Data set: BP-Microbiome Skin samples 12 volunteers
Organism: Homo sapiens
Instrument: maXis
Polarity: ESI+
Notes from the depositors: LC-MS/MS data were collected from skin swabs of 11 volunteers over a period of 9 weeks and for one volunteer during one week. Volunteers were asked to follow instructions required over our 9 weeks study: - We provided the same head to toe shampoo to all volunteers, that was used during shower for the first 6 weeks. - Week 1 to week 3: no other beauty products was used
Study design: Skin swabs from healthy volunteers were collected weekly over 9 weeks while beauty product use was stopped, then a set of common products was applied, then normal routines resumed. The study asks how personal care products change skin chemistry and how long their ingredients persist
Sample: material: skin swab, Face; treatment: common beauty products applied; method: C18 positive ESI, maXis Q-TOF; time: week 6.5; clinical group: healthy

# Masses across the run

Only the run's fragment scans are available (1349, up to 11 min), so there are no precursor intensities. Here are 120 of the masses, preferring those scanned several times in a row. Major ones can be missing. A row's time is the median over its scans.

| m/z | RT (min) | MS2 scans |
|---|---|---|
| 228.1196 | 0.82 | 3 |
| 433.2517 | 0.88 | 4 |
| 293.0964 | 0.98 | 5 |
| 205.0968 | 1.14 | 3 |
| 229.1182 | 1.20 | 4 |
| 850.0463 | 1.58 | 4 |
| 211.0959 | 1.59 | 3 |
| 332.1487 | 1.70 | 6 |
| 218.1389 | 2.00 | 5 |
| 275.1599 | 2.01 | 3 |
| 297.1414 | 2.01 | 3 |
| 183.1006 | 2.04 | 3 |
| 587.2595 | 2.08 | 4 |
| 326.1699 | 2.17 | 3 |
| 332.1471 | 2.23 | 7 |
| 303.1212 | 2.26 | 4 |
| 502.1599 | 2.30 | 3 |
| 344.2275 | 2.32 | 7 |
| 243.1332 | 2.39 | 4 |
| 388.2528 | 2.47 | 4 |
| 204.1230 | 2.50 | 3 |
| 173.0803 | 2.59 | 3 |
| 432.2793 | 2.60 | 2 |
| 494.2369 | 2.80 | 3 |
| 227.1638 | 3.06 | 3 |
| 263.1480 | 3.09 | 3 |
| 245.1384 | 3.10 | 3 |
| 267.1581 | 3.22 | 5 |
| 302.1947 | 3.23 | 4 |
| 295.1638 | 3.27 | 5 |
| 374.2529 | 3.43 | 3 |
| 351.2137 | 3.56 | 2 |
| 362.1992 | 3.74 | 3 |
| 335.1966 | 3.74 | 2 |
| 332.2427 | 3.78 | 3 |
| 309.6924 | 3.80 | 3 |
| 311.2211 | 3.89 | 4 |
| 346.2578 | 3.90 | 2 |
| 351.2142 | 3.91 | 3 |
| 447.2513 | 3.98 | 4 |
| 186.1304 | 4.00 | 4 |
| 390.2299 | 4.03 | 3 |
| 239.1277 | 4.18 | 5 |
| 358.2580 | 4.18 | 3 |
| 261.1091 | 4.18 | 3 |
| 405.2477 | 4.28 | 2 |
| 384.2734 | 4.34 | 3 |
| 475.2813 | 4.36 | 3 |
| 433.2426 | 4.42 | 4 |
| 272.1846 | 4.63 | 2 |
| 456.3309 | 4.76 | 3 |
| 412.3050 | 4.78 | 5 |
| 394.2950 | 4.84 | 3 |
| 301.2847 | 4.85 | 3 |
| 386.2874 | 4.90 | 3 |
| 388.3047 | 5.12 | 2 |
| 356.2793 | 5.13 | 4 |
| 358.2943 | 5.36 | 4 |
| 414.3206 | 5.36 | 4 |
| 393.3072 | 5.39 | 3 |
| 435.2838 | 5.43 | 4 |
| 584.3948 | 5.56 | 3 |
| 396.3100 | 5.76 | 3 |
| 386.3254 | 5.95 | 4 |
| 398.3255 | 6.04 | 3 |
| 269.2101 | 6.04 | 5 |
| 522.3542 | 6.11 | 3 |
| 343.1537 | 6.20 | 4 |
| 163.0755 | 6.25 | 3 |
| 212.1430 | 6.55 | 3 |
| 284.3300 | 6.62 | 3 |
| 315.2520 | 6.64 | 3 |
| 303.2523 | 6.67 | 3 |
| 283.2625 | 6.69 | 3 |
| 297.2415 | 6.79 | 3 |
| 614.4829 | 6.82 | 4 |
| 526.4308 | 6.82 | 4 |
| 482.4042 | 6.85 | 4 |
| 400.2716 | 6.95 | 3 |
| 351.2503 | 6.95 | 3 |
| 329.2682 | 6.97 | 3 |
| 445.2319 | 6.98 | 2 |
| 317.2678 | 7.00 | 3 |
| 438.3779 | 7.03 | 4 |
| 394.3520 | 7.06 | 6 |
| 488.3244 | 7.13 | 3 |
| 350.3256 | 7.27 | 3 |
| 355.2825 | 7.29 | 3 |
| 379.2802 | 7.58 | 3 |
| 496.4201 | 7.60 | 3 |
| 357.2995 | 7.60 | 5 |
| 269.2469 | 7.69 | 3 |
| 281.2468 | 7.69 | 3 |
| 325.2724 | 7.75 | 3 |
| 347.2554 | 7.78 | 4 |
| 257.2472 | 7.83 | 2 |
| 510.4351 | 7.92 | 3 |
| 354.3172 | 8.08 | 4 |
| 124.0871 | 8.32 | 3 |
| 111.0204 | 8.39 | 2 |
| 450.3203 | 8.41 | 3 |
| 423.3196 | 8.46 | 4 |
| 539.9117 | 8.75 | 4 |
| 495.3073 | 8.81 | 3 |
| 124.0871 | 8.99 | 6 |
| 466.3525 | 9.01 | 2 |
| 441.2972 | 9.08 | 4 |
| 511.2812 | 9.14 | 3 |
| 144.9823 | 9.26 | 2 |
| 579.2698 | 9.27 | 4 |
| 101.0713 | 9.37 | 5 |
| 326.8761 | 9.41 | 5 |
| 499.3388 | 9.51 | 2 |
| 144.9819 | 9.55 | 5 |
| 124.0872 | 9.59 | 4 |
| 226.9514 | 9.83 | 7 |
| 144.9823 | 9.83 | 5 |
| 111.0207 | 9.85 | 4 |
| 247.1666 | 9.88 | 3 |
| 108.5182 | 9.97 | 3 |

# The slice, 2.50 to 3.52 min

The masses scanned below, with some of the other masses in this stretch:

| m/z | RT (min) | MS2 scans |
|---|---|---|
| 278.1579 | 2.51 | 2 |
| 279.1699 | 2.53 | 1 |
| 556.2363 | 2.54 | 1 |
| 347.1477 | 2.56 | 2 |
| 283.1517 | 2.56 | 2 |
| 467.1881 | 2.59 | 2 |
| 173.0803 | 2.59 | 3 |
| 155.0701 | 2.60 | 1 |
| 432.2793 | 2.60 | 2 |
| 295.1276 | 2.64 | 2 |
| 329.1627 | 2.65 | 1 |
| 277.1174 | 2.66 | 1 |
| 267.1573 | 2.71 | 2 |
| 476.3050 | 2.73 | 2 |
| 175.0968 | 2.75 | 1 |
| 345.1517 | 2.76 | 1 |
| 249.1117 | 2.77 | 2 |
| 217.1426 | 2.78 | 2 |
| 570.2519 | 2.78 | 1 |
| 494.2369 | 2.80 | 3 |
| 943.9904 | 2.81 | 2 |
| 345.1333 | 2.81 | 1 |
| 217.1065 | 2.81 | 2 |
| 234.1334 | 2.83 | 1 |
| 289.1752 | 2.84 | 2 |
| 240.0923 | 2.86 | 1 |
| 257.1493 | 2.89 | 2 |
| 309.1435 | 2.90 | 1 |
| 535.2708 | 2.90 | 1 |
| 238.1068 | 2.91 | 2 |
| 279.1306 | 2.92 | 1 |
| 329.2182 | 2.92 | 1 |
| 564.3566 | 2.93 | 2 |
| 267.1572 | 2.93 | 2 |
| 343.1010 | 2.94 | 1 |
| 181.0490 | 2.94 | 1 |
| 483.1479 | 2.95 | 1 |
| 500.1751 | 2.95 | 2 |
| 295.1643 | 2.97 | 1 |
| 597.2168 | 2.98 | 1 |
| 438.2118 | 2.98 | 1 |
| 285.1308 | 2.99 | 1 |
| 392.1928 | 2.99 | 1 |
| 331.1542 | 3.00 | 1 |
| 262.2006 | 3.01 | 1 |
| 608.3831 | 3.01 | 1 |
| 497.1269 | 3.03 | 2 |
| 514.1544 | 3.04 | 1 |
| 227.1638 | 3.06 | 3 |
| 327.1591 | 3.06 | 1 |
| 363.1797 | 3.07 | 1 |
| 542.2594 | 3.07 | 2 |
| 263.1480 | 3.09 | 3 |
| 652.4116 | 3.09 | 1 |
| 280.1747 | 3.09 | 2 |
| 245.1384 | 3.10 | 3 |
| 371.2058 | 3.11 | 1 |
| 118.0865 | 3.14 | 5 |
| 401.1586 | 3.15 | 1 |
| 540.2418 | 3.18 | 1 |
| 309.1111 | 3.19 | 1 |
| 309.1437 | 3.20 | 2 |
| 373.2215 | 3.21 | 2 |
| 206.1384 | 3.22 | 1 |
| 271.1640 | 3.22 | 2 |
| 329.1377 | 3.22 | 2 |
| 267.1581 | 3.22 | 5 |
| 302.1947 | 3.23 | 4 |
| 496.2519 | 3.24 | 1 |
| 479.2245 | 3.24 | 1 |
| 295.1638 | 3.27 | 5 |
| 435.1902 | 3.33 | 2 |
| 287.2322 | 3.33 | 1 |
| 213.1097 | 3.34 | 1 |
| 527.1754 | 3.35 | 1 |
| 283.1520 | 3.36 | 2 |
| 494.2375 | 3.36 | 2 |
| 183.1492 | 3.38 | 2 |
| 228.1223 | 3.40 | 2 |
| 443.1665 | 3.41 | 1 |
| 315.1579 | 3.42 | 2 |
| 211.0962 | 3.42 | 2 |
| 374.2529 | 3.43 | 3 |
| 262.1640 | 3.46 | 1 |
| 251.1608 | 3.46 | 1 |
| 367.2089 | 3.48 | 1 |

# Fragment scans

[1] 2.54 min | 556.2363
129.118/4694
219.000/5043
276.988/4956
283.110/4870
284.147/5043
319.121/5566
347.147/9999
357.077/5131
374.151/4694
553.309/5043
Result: Tentative composition C26H38NO12+. This spectrum alone may not be enough to confirm it.
Fragment ions: m/z 347.147 C19H23O6+ | m/z 319.121 C10H23O11+ | m/z 284.147 C14H22NO5+ | m/z 283.110 C21H15O+

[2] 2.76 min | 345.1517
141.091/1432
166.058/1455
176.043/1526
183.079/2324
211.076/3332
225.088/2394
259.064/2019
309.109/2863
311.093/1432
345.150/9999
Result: The ion is C14H26NaO8+. This ion alone may not settle the call. Much of the strong signal is not assigned to this ion.

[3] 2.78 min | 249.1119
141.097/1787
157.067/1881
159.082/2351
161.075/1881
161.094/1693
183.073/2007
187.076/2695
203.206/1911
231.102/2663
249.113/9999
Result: The ion is C14H17O4+. Much of the strong signal is not assigned to this ion.

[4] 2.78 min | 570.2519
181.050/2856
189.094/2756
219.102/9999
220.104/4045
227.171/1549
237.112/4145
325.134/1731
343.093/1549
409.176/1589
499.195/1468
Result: C27H40NO12+; most likely C27H36O12 as [M+NH4]+. No structure assigned. A better scan would help confirm this.
Fragment ions: m/z 499.195 C27H31O9+ | m/z 237.112 C13H17O4+ | m/z 219.102 C13H15O3+ | m/z 181.050 C9H9O4+
Ranked candidates for C27H36O12 [M+NH4]+: 0.06 5'-Methoxyisolariciresinol 3alpha-O-beta-glucopyranoside, COc1cc2c(cc1O)C(c1cc(OC)c(O)c(OC)c1)C(COC1OC(CO)C(O)C(O)C1O)C(CO)C2 | 0.04 COc1cc2c(cc1O)C(c1cc(OC)c(O)c(OC)c1)C(CO)C(COC1OC(CO)C(O)C(O)C1O)C2 | 0.90 not listed

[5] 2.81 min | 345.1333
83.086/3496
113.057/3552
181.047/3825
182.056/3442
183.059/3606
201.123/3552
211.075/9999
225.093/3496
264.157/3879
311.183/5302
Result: Tentative composition C19H21O6+. A better scan would help confirm this. Much of the strong signal is not assigned to this ion.

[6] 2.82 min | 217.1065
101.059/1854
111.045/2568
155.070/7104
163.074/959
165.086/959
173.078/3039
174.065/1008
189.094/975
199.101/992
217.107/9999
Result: Tentative composition C9H14N4NaO+.

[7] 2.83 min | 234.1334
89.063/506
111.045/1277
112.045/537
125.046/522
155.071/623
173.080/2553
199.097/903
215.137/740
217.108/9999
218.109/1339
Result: Tentatively Lactone G (AA-DEG), O=C1CCCCC(=O)OCCOCCO1 (C10H16O5, [M+NH4]+). A better scan would help confirm this.
Fragment ions: m/z 217.108 C10H17O5+ (NH3 lost) | m/z 199.097 C10H15O4+ (H2O + NH3 lost) | m/z 173.080 C8H13O4+ (C2H7NO lost) | m/z 155.071 C8H11O3+ | m/z 125.046 C3H9O5+ (C7H11N lost) | m/z 111.045 C6H7O2+
Ranked candidates for C10H16O5 [M+NH4]+: 0.60 Lactone G (AA-DEG), O=C1CCCCC(=O)OCCOCCO1 | 0.03 6-(2-ethenoxyethoxy)-6-oxohexanoic acid, C=COCCOC(=O)CCCCC(=O)O | 0.37 not listed

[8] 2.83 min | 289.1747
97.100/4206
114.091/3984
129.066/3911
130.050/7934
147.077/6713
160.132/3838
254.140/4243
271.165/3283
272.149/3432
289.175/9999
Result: Tentative composition C13H25N2O5+. Class: Carboxylic acids and derivatives.
Fragment ions: m/z 289.175 C13H25N2O5+ precursor | m/z 272.149 C13H22NO5+ (NH3 lost) | m/z 271.165 C13H23N2O4+ (H2O lost) | m/z 254.140 C13H20NO4+ (H2O + NH3 lost) | m/z 160.132 C8H18NO2+ (C5H7NO3 lost) | m/z 147.077 C5H11N2O3+ (C8H14O2 lost) | m/z 130.050 C5H8NO3+ (C8H17NO2 lost) | m/z 129.066 C5H9N2O2+ (C8H16O3 lost) | m/z 114.091 C6H12NO+ (C7H13NO4 lost) | m/z 97.100 C7H13+ (C6H12N2O5 lost)
Ranked candidates for C13H24N2O5 [M+H]+: 0.10 5-amino-2-(3-hydroxyoctanoylamino)-5-oxopentanoic acid, CCCCCC(O)CC(=O)NC(CCC(N)=O)C(=O)O (in silico) | 0.04 CCCCC(C)(O)CC(=O)NC(CCC(N)=O)C(=O)O | 0.86 not listed

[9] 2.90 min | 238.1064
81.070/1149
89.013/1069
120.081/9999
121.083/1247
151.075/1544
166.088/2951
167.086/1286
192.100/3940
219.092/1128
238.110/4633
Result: Tentatively N-lactoyl-phenylalanine, CC(O)C(=O)NC(Cc1ccccc1)C(=O)O (C12H15NO4, [M+H]+).
Fragment ions: m/z 238.110 C12H16NO4+ precursor | m/z 151.075 C9H11O2+ (C3H5NO2 lost) | m/z 120.081 C8H10N+ (C4H6O4 lost) | m/z 81.070 C6H9+ (C6H7NO4 lost)
Ranked candidates for C12H15NO4 [M+H]+: 0.57 N-lactoyl-phenylalanine, CC(O)C(=O)NC(Cc1ccccc1)C(=O)O | 0.08 2-[(2-methoxyacetyl)amino]-3-phenylpropanoic acid, COCC(=O)NC(Cc1ccccc1)C(=O)O | 0.04 2-(ethoxycarbonylamino)-3-phenylpropanoic acid, CCOC(=O)NC(Cc1ccccc1)C(=O)O | 0.31 not listed

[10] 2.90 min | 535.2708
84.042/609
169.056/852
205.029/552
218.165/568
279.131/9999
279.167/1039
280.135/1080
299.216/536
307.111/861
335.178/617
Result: Tentative composition C24H40N4NaO8+. A better scan would help confirm this.
Fragment ions: m/z 299.216 C15H32NaO4+ | m/z 218.165 C13H20N3+ | m/z 84.042 C2H7NNaO+

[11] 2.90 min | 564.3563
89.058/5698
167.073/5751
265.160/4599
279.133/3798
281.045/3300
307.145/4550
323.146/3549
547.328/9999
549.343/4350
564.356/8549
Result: Tentative composition C24H54NO13+. A better scan would help confirm this.

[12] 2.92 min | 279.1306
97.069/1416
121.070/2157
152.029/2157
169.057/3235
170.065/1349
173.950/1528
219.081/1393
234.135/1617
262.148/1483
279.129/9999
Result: The ion is C12H20N2NaO4+. A better scan would help confirm this.

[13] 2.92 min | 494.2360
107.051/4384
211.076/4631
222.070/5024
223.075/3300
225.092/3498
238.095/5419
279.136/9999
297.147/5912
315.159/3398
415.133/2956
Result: Tentative composition C25H36NO9+. A better scan would help confirm this. Much of the strong signal is not assigned to this ion.

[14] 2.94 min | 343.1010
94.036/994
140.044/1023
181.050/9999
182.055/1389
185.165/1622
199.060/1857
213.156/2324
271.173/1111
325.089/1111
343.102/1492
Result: Tentative composition C15H19O9+. A better scan would help confirm this.
Fragment ions: m/z 343.102 C15H19O9+ precursor | m/z 325.089 C15H17O8+ (H2O lost) | m/z 199.060 C9H11O5+ (C6H8O4 lost) | m/z 181.050 C9H9O4+ (C6H10O5 lost)

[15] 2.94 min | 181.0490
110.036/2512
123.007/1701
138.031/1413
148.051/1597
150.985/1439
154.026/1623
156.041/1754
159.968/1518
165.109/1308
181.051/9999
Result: Tentative composition C9H9O4+.
Ranked candidates for C9H8O4 [M+H]+: 0.10 COc1cc(C=O)cc2c1OCO2 | 0.05 6-hydroxy-5-methoxy-1-benzofuran-3-one, COc1cc2c(cc1O)OCC2=O | 0.05 7-hydroxy-5-methoxy-1-benzofuran-3-one, COc1cc(O)c2c(c1)C(=O)CO2 | 0.80 not listed

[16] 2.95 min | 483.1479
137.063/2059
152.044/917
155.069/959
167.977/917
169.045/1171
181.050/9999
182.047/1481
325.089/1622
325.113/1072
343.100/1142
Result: Tentative composition C22H27O12+. This ion alone may not settle the call.
Fragment ions: m/z 343.100 C15H19O9+ (C7H8O3 lost) | m/z 325.113 C12H21O10+ (C10H6O2 lost) | m/z 325.089 C15H17O8+ (C7H10O4 lost) | m/z 181.050 C9H9O4+ | m/z 155.069 C8H11O3+

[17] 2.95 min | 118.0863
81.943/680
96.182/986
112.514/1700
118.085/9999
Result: Tentative composition C5H12NO2+. A better scan would help confirm this.

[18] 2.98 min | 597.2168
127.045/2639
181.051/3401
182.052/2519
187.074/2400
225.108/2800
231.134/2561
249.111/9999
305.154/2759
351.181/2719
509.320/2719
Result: Tentative composition C28H37O14+. This ion alone may not settle the call. Much of the strong signal is not assigned to this ion.

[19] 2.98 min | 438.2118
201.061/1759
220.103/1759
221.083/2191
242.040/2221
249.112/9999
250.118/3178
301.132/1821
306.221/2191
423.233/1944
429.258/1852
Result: Tentative composition C22H32NO8+.
Fragment ions: m/z 249.112 C14H17O4+ (C8H15NO4 lost) | m/z 201.061 C5H13O8+

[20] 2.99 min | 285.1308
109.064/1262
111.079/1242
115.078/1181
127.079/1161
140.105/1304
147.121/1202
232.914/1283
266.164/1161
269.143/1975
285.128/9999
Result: The ion is C12H22NaO6+. This ion alone may not settle the call. Much of the strong signal is not assigned to this ion.

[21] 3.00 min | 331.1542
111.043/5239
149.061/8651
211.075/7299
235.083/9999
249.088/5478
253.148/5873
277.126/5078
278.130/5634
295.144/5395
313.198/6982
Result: Tentative composition C19H23O5+. A better scan would help confirm this. Much of the strong signal is not assigned to this ion.

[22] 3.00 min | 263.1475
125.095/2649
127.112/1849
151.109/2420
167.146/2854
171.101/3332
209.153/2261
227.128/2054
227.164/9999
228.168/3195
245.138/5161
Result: The ion is C12H23O6+. A better scan would help confirm this. Much of the strong signal is not assigned to this ion.

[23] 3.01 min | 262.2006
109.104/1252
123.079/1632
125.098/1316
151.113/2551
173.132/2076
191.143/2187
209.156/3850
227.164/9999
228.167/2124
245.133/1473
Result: Tentative composition C13H28NO4+. A better scan would help confirm this.
Fragment ions: m/z 227.164 C13H23O3+ (H2O + NH3 lost) | m/z 191.143 C13H19O+ | m/z 173.132 C13H17+ | m/z 151.113 C10H15O+ | m/z 123.079 C8H11O+

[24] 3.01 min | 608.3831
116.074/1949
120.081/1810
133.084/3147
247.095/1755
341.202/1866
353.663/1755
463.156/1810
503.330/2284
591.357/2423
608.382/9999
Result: Tentative composition C26H58NO14+. A better scan would help confirm this.

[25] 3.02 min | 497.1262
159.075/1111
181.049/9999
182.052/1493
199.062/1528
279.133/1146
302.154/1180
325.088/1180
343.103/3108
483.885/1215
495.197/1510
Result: Tentative composition C22H25O13+. A better scan would help confirm this.
Fragment ions: m/z 343.103 C15H19O9+ (C7H6O4 lost) | m/z 181.049 C9H9O4+
Ranked candidates for C22H24O13 [M+H]+: 0.09 COc1cc(C(=O)OCC2OC(Oc3ccc(O)c(C(=O)O)c3)C(O)C(O)C2O)cc(OC)c1O | 0.05 COc1cc(C(=O)OCC2OC(Oc3cc(C(=O)O)ccc3O)C(O)C(O)C2O)cc(OC)c1O | 0.86 not listed

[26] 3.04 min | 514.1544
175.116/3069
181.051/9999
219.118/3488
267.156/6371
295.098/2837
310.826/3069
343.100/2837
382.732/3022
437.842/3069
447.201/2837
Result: Tentative composition C22H28NO13+. A better scan would help confirm this.

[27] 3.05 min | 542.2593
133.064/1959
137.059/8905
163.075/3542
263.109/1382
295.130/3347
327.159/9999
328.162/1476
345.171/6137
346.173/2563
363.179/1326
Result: The ion is C26H40NO11+. Class: Lignan glycosides.
Fragment ions: m/z 363.179 C20H27O6+ (C6H13NO5 lost) | m/z 345.171 C20H25O5+ (C6H15NO6 lost) | m/z 295.130 C19H19O3+ | m/z 163.075 C10H11O2+ | m/z 137.059 C8H9O2+ | m/z 133.064 C9H9O+

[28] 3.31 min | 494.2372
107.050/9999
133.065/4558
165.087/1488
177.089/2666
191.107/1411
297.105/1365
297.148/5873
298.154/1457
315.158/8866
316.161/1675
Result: Level 3: C25H32O9 | [M+NH4]+ | 1,7-bis(4-hydroxyphenyl)-5-[(2R,3R,4S,5S,6R)-3,4,5-trihydroxy-6-(hydroxymethyl)oxan-2-yl]oxyheptan-3-one or isomer | O=C(CCc1ccc(O)cc1)CC(CCc1ccc(O)cc1)OC1OC(CO)C(O)C(O)C1O. Class: Diarylheptanoids.
Fragment ions: m/z 315.158 C19H23O4+ (C6H13NO5 lost) | m/z 297.148 C19H21O3+ (C6H15NO6 lost) | m/z 191.107 C12H15O2+ | m/z 133.065 C9H9O+ | m/z 107.050 C7H7O+

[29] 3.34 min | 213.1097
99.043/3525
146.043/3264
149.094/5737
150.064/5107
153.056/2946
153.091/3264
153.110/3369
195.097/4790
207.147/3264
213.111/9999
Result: C9H18NaO4+; most likely C9H18O4 as [M+Na]+. No structure assigned. Class: Glycerolipids. This ion alone may not settle the call.
Fragment ions: m/z 213.111 C9H18NaO4+ precursor | m/z 195.097 C9H16NaO3+ (H2O lost) | m/z 153.091 C9H13O2+ | m/z 149.094 C8H14NaO+ (CH2O2 + H2O lost) | m/z 99.043 C5H7O2+

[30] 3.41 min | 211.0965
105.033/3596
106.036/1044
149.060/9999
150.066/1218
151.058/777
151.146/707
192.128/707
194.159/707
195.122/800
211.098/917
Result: Tentatively 2-(2-Hydroxyethoxy)ethyl benzoate, O=C(OCCOCCO)c1ccccc1 (C11H14O4, [M+H]+). Class: Benzene and substituted derivatives. A better scan would help confirm this.
Fragment ions: m/z 211.098 C11H15O4+ precursor | m/z 149.060 C9H9O2+ (C2H6O2 lost) | m/z 105.033 C7H5O+ (C4H10O3 lost)
Ranked candidates for C11H14O4 [M+H]+: 0.58 2-(2-Hydroxyethoxy)ethyl benzoate, O=C(OCCOCCO)c1ccccc1 | 0.42 not listed

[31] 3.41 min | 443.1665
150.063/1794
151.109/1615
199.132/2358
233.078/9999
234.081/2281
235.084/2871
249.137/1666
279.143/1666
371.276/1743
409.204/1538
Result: Appears at about the same time as scan 30, and together they fit one molecule, C11H14O4, as [M+H]+ there and [2M+Na]+ here. So this ion is probably C22H28NaO8+.

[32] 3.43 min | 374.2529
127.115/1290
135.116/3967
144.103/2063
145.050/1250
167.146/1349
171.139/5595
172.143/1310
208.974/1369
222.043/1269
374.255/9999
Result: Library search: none. Tentative formulas, best first: C19H36NO6+, score 0.16. By mass alone: 171.139 C10H19O2+, 144.103 C7H14NO2+.

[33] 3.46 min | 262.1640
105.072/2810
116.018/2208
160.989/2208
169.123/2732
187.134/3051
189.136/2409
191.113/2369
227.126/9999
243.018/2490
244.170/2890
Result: Tentative composition C12H24NO5+. A better scan would help confirm this. Much of the strong signal is not assigned to this ion.

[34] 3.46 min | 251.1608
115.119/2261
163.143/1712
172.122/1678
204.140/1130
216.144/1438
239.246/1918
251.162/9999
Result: Tentative composition C10H23N2O5+. This ion alone may not settle the call.

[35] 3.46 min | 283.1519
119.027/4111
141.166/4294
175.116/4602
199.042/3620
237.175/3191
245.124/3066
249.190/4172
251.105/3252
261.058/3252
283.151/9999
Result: Tentative composition C15H23O5+. A better scan would help confirm this. Much of the strong signal is not assigned to this ion.

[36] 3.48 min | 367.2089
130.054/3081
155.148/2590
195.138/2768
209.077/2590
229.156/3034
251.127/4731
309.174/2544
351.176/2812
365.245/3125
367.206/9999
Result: Tentative composition C16H27N6O4+. A better scan would help confirm this.

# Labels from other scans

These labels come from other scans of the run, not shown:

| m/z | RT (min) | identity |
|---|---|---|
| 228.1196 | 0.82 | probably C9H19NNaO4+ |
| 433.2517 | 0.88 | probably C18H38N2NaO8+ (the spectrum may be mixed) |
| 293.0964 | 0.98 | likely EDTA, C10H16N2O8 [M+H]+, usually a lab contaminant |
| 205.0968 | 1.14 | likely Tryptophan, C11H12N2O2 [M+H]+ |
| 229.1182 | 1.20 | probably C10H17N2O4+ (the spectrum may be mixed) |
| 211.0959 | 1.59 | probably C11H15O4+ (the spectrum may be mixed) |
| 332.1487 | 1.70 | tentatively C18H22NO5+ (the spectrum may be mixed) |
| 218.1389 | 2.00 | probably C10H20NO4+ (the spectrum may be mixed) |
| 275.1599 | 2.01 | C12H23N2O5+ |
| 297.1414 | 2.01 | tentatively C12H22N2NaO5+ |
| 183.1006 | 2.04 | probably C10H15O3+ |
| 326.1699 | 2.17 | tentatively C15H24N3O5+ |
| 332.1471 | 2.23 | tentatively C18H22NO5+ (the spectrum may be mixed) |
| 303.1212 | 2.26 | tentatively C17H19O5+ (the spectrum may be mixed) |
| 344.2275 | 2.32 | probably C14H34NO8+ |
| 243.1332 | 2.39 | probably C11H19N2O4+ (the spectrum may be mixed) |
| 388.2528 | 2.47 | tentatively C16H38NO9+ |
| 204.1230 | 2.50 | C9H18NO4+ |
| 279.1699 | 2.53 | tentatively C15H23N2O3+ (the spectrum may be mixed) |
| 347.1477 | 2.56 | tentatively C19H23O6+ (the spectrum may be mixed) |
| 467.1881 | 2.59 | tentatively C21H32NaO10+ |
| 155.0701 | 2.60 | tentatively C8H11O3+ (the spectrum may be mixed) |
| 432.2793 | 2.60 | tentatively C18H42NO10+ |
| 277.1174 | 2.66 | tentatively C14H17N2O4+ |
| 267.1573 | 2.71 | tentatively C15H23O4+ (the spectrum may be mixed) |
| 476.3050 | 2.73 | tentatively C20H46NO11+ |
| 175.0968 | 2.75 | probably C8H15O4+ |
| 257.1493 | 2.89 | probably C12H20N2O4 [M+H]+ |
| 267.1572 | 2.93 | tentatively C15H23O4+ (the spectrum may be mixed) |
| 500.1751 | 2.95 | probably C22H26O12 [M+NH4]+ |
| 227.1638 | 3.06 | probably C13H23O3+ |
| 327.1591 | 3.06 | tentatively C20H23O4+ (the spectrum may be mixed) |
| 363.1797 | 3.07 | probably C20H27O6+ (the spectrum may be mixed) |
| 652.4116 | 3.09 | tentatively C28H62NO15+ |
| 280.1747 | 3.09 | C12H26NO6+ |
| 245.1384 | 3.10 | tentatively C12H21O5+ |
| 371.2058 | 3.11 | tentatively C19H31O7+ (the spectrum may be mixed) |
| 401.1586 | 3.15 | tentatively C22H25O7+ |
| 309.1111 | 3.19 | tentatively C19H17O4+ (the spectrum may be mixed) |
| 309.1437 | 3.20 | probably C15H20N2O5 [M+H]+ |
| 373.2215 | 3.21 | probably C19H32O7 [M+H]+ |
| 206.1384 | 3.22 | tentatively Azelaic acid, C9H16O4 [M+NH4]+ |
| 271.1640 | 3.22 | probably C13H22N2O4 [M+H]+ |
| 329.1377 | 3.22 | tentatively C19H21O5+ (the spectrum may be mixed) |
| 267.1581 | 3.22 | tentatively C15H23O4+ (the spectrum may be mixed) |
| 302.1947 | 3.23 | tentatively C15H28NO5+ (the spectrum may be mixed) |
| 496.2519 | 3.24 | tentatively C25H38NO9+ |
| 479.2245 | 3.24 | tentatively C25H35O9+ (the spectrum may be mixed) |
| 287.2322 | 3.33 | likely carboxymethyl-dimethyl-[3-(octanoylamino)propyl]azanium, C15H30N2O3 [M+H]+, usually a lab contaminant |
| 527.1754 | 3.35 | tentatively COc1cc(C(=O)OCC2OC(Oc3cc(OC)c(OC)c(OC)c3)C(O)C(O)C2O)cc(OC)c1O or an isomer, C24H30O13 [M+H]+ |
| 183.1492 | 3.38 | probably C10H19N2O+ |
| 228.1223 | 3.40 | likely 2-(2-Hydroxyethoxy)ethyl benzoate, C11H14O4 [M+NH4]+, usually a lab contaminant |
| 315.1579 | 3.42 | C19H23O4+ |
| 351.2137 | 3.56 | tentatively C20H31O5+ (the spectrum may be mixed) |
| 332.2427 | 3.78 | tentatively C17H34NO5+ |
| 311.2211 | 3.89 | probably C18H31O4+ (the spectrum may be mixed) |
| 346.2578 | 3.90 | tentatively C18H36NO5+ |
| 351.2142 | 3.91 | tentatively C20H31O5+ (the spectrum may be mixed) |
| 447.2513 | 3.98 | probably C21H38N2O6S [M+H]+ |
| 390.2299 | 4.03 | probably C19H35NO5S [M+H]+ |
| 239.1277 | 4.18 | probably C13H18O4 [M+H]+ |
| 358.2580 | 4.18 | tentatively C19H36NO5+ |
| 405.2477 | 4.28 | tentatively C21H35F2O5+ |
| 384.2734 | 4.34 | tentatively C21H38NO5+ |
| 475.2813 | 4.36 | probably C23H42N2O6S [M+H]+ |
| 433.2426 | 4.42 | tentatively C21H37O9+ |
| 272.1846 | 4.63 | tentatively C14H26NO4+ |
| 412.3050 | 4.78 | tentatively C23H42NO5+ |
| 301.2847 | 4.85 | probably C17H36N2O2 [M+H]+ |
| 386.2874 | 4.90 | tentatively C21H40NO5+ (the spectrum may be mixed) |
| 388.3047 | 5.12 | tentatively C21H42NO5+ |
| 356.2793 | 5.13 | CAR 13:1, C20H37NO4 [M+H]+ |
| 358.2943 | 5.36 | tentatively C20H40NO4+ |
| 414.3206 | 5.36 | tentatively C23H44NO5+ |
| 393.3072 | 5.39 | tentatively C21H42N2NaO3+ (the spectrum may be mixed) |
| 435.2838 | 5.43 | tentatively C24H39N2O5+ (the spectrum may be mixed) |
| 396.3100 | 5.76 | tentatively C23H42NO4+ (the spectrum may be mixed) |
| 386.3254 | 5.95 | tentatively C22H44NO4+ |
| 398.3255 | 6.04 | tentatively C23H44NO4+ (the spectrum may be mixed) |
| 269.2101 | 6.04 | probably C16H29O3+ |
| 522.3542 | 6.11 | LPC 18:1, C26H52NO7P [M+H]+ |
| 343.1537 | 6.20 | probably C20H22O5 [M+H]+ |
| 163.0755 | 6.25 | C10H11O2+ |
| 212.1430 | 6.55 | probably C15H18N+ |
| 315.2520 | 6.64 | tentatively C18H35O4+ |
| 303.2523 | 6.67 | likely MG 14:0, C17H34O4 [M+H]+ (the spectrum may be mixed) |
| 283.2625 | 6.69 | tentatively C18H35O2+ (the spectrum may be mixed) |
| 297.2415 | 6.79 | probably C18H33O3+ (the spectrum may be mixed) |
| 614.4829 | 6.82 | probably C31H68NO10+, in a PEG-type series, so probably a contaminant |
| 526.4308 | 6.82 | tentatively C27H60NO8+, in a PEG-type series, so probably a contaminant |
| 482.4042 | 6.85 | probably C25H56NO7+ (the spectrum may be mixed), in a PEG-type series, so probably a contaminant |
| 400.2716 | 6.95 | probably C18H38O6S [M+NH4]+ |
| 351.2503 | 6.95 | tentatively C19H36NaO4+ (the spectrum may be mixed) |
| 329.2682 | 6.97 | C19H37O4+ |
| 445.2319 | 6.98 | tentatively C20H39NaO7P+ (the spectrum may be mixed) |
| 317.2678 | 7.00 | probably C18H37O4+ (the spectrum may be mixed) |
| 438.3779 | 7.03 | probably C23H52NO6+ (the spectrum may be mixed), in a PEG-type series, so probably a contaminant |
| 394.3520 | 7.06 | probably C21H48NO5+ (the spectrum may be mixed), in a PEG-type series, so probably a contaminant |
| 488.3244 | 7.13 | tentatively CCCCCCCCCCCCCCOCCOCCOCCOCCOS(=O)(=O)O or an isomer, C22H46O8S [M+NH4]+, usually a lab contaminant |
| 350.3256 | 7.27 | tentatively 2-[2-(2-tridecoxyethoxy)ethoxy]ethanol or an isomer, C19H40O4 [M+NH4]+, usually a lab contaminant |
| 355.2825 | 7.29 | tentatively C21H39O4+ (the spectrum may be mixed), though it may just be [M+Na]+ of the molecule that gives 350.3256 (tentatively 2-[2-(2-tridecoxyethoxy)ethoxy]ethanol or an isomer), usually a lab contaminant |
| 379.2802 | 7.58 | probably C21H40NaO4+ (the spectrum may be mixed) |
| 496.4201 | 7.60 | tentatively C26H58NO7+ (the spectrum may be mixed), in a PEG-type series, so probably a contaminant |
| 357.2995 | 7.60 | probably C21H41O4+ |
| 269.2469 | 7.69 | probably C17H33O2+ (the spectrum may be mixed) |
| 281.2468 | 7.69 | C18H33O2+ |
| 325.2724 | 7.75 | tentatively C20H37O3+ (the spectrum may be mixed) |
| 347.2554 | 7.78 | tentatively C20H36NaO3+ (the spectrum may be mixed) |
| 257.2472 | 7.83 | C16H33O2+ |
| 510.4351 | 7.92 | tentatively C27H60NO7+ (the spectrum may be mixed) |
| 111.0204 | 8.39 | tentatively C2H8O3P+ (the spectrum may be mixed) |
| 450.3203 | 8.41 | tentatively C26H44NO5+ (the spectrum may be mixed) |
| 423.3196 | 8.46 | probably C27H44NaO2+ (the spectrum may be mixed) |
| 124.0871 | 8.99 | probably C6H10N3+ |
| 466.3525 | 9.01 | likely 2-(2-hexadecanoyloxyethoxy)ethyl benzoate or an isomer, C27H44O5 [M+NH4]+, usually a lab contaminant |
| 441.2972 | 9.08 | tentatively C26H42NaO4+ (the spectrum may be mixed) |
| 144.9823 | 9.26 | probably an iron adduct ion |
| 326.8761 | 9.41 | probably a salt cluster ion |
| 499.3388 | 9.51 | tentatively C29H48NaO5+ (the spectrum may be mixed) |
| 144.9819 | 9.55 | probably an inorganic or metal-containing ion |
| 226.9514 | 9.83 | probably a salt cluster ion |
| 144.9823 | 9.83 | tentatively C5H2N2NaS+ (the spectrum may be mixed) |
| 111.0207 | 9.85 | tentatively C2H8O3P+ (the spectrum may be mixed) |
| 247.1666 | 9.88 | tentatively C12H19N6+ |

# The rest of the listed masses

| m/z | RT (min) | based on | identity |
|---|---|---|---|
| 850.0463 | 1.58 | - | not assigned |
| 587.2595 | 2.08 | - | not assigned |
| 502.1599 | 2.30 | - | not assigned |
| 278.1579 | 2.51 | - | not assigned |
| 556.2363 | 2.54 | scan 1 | tentatively C26H38NO12+ |
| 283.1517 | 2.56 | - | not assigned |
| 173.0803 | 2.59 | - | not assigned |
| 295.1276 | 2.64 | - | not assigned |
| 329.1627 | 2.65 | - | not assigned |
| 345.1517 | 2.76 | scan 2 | probably C14H26NaO8+ (the spectrum may be mixed) |
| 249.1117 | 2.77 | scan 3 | probably C14H17O4+ (the spectrum may be mixed) |
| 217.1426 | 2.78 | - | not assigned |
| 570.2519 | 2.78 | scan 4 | probably C27H36O12 [M+NH4]+ |
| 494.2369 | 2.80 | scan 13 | tentatively C25H36NO9+ (the spectrum may be mixed) |
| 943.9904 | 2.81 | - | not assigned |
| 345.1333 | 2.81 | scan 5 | tentatively C19H21O6+ (the spectrum may be mixed) |
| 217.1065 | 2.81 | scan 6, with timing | tentatively C9H14N4NaO+, though it may just be [M+H]+ of the molecule that gives 234.1334 (tentatively Lactone G (AA-DEG)), usually a lab contaminant |
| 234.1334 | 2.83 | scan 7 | tentatively Lactone G (AA-DEG), C10H16O5 [M+NH4]+, usually a lab contaminant |
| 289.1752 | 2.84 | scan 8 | tentatively C13H25N2O5+ |
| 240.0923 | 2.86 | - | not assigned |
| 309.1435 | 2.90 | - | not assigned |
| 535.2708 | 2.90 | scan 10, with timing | probably [2M+Na]+ of the molecule that gives 257.1493 (C12H20N2O4) |
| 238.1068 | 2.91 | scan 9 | tentatively N-lactoyl-phenylalanine, C12H15NO4 [M+H]+ |
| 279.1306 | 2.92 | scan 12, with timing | probably [M+Na]+ of the molecule that gives 257.1493 (C12H20N2O4) |
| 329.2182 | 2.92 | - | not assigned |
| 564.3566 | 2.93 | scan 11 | tentatively C24H54NO13+ |
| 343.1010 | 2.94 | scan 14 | tentatively C15H19O9+ |
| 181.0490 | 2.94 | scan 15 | tentatively C9H9O4+ |
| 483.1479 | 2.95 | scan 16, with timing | probably [M+H]+ of the molecule that gives 500.1751 (C22H26O12) |
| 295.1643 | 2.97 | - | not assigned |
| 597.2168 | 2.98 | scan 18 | tentatively C28H37O14+ (the spectrum may be mixed) |
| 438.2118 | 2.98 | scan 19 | tentatively C22H32NO8+ |
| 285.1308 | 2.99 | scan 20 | probably C12H22NaO6+ (the spectrum may be mixed) |
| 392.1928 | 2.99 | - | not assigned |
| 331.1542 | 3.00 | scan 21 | tentatively C19H23O5+ (the spectrum may be mixed) |
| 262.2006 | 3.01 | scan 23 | tentatively C13H28NO4+ |
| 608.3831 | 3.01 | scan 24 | tentatively C26H58NO14+ |
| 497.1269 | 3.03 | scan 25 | tentatively C22H25O13+ |
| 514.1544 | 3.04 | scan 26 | tentatively C22H28NO13+ |
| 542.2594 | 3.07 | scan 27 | C26H40NO11+ |
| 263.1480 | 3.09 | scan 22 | probably C12H23O6+ (the spectrum may be mixed) |
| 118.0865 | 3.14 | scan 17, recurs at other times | tentatively C5H12NO2+ (perhaps background, or a peak's tail) |
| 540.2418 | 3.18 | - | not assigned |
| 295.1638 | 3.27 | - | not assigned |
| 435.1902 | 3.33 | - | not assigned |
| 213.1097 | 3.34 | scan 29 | probably C9H18O4 [M+Na]+ |
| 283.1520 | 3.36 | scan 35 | tentatively C15H23O5+ (the spectrum may be mixed) |
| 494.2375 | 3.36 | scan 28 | tentatively 1,7-bis(4-hydroxyphenyl)-5-[(2R,3R,4S,5S,6R)-3,4,5-trihydroxy-6-(hydroxymethyl)oxan-2-yl]oxyheptan-3-one or an isomer, C25H32O9 [M+NH4]+ |
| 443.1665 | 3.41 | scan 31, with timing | probably [2M+Na]+ of the molecule that gives 228.1223 (likely 2-(2-Hydroxyethoxy)ethyl benzoate), usually a lab contaminant |
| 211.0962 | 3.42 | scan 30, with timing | probably [M+H]+ of the molecule that gives 228.1223 (likely 2-(2-Hydroxyethoxy)ethyl benzoate), usually a lab contaminant |
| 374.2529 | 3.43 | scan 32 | not assigned |
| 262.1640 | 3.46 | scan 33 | tentatively C12H24NO5+ (the spectrum may be mixed) |
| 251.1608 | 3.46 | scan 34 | tentatively C10H23N2O5+ |
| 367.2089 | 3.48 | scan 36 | tentatively C16H27N6O4+ |
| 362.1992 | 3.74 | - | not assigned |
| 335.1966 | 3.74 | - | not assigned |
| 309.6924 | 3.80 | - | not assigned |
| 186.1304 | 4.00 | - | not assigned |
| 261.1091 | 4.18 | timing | probably [M+Na]+ of the molecule that gives 239.1277 (C13H18O4) |
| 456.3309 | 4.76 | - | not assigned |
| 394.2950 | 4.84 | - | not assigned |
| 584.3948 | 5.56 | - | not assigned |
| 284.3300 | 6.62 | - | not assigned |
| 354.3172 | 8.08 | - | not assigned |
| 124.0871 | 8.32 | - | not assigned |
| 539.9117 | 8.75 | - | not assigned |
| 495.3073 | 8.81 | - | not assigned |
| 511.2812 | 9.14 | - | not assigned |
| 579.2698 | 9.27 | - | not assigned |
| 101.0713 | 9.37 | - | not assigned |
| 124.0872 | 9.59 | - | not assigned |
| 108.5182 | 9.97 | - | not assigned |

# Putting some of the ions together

- At 2.89 min, 3 masses probably come from one molecule, C12H20N2O4: 257.1493 [M+H]+, 279.1306 [M+Na]+ and 535.2708 [2M+Na]+.
- At 2.95 min, 2 masses probably come from one molecule, C22H26O12: 500.1751 [M+NH4]+ and 483.1479 [M+H]+.
- At 3.40 min, 3 masses probably come from one molecule, likely 2-(2-Hydroxyethoxy)ethyl benzoate (C11H14O4), usually a lab contaminant: 228.1223 [M+NH4]+, 211.0962 [M+H]+ and 443.1665 [2M+Na]+.
- At 4.18 min, 2 masses probably come from one molecule, C13H18O4: 239.1277 [M+H]+ and 261.1091 [M+Na]+.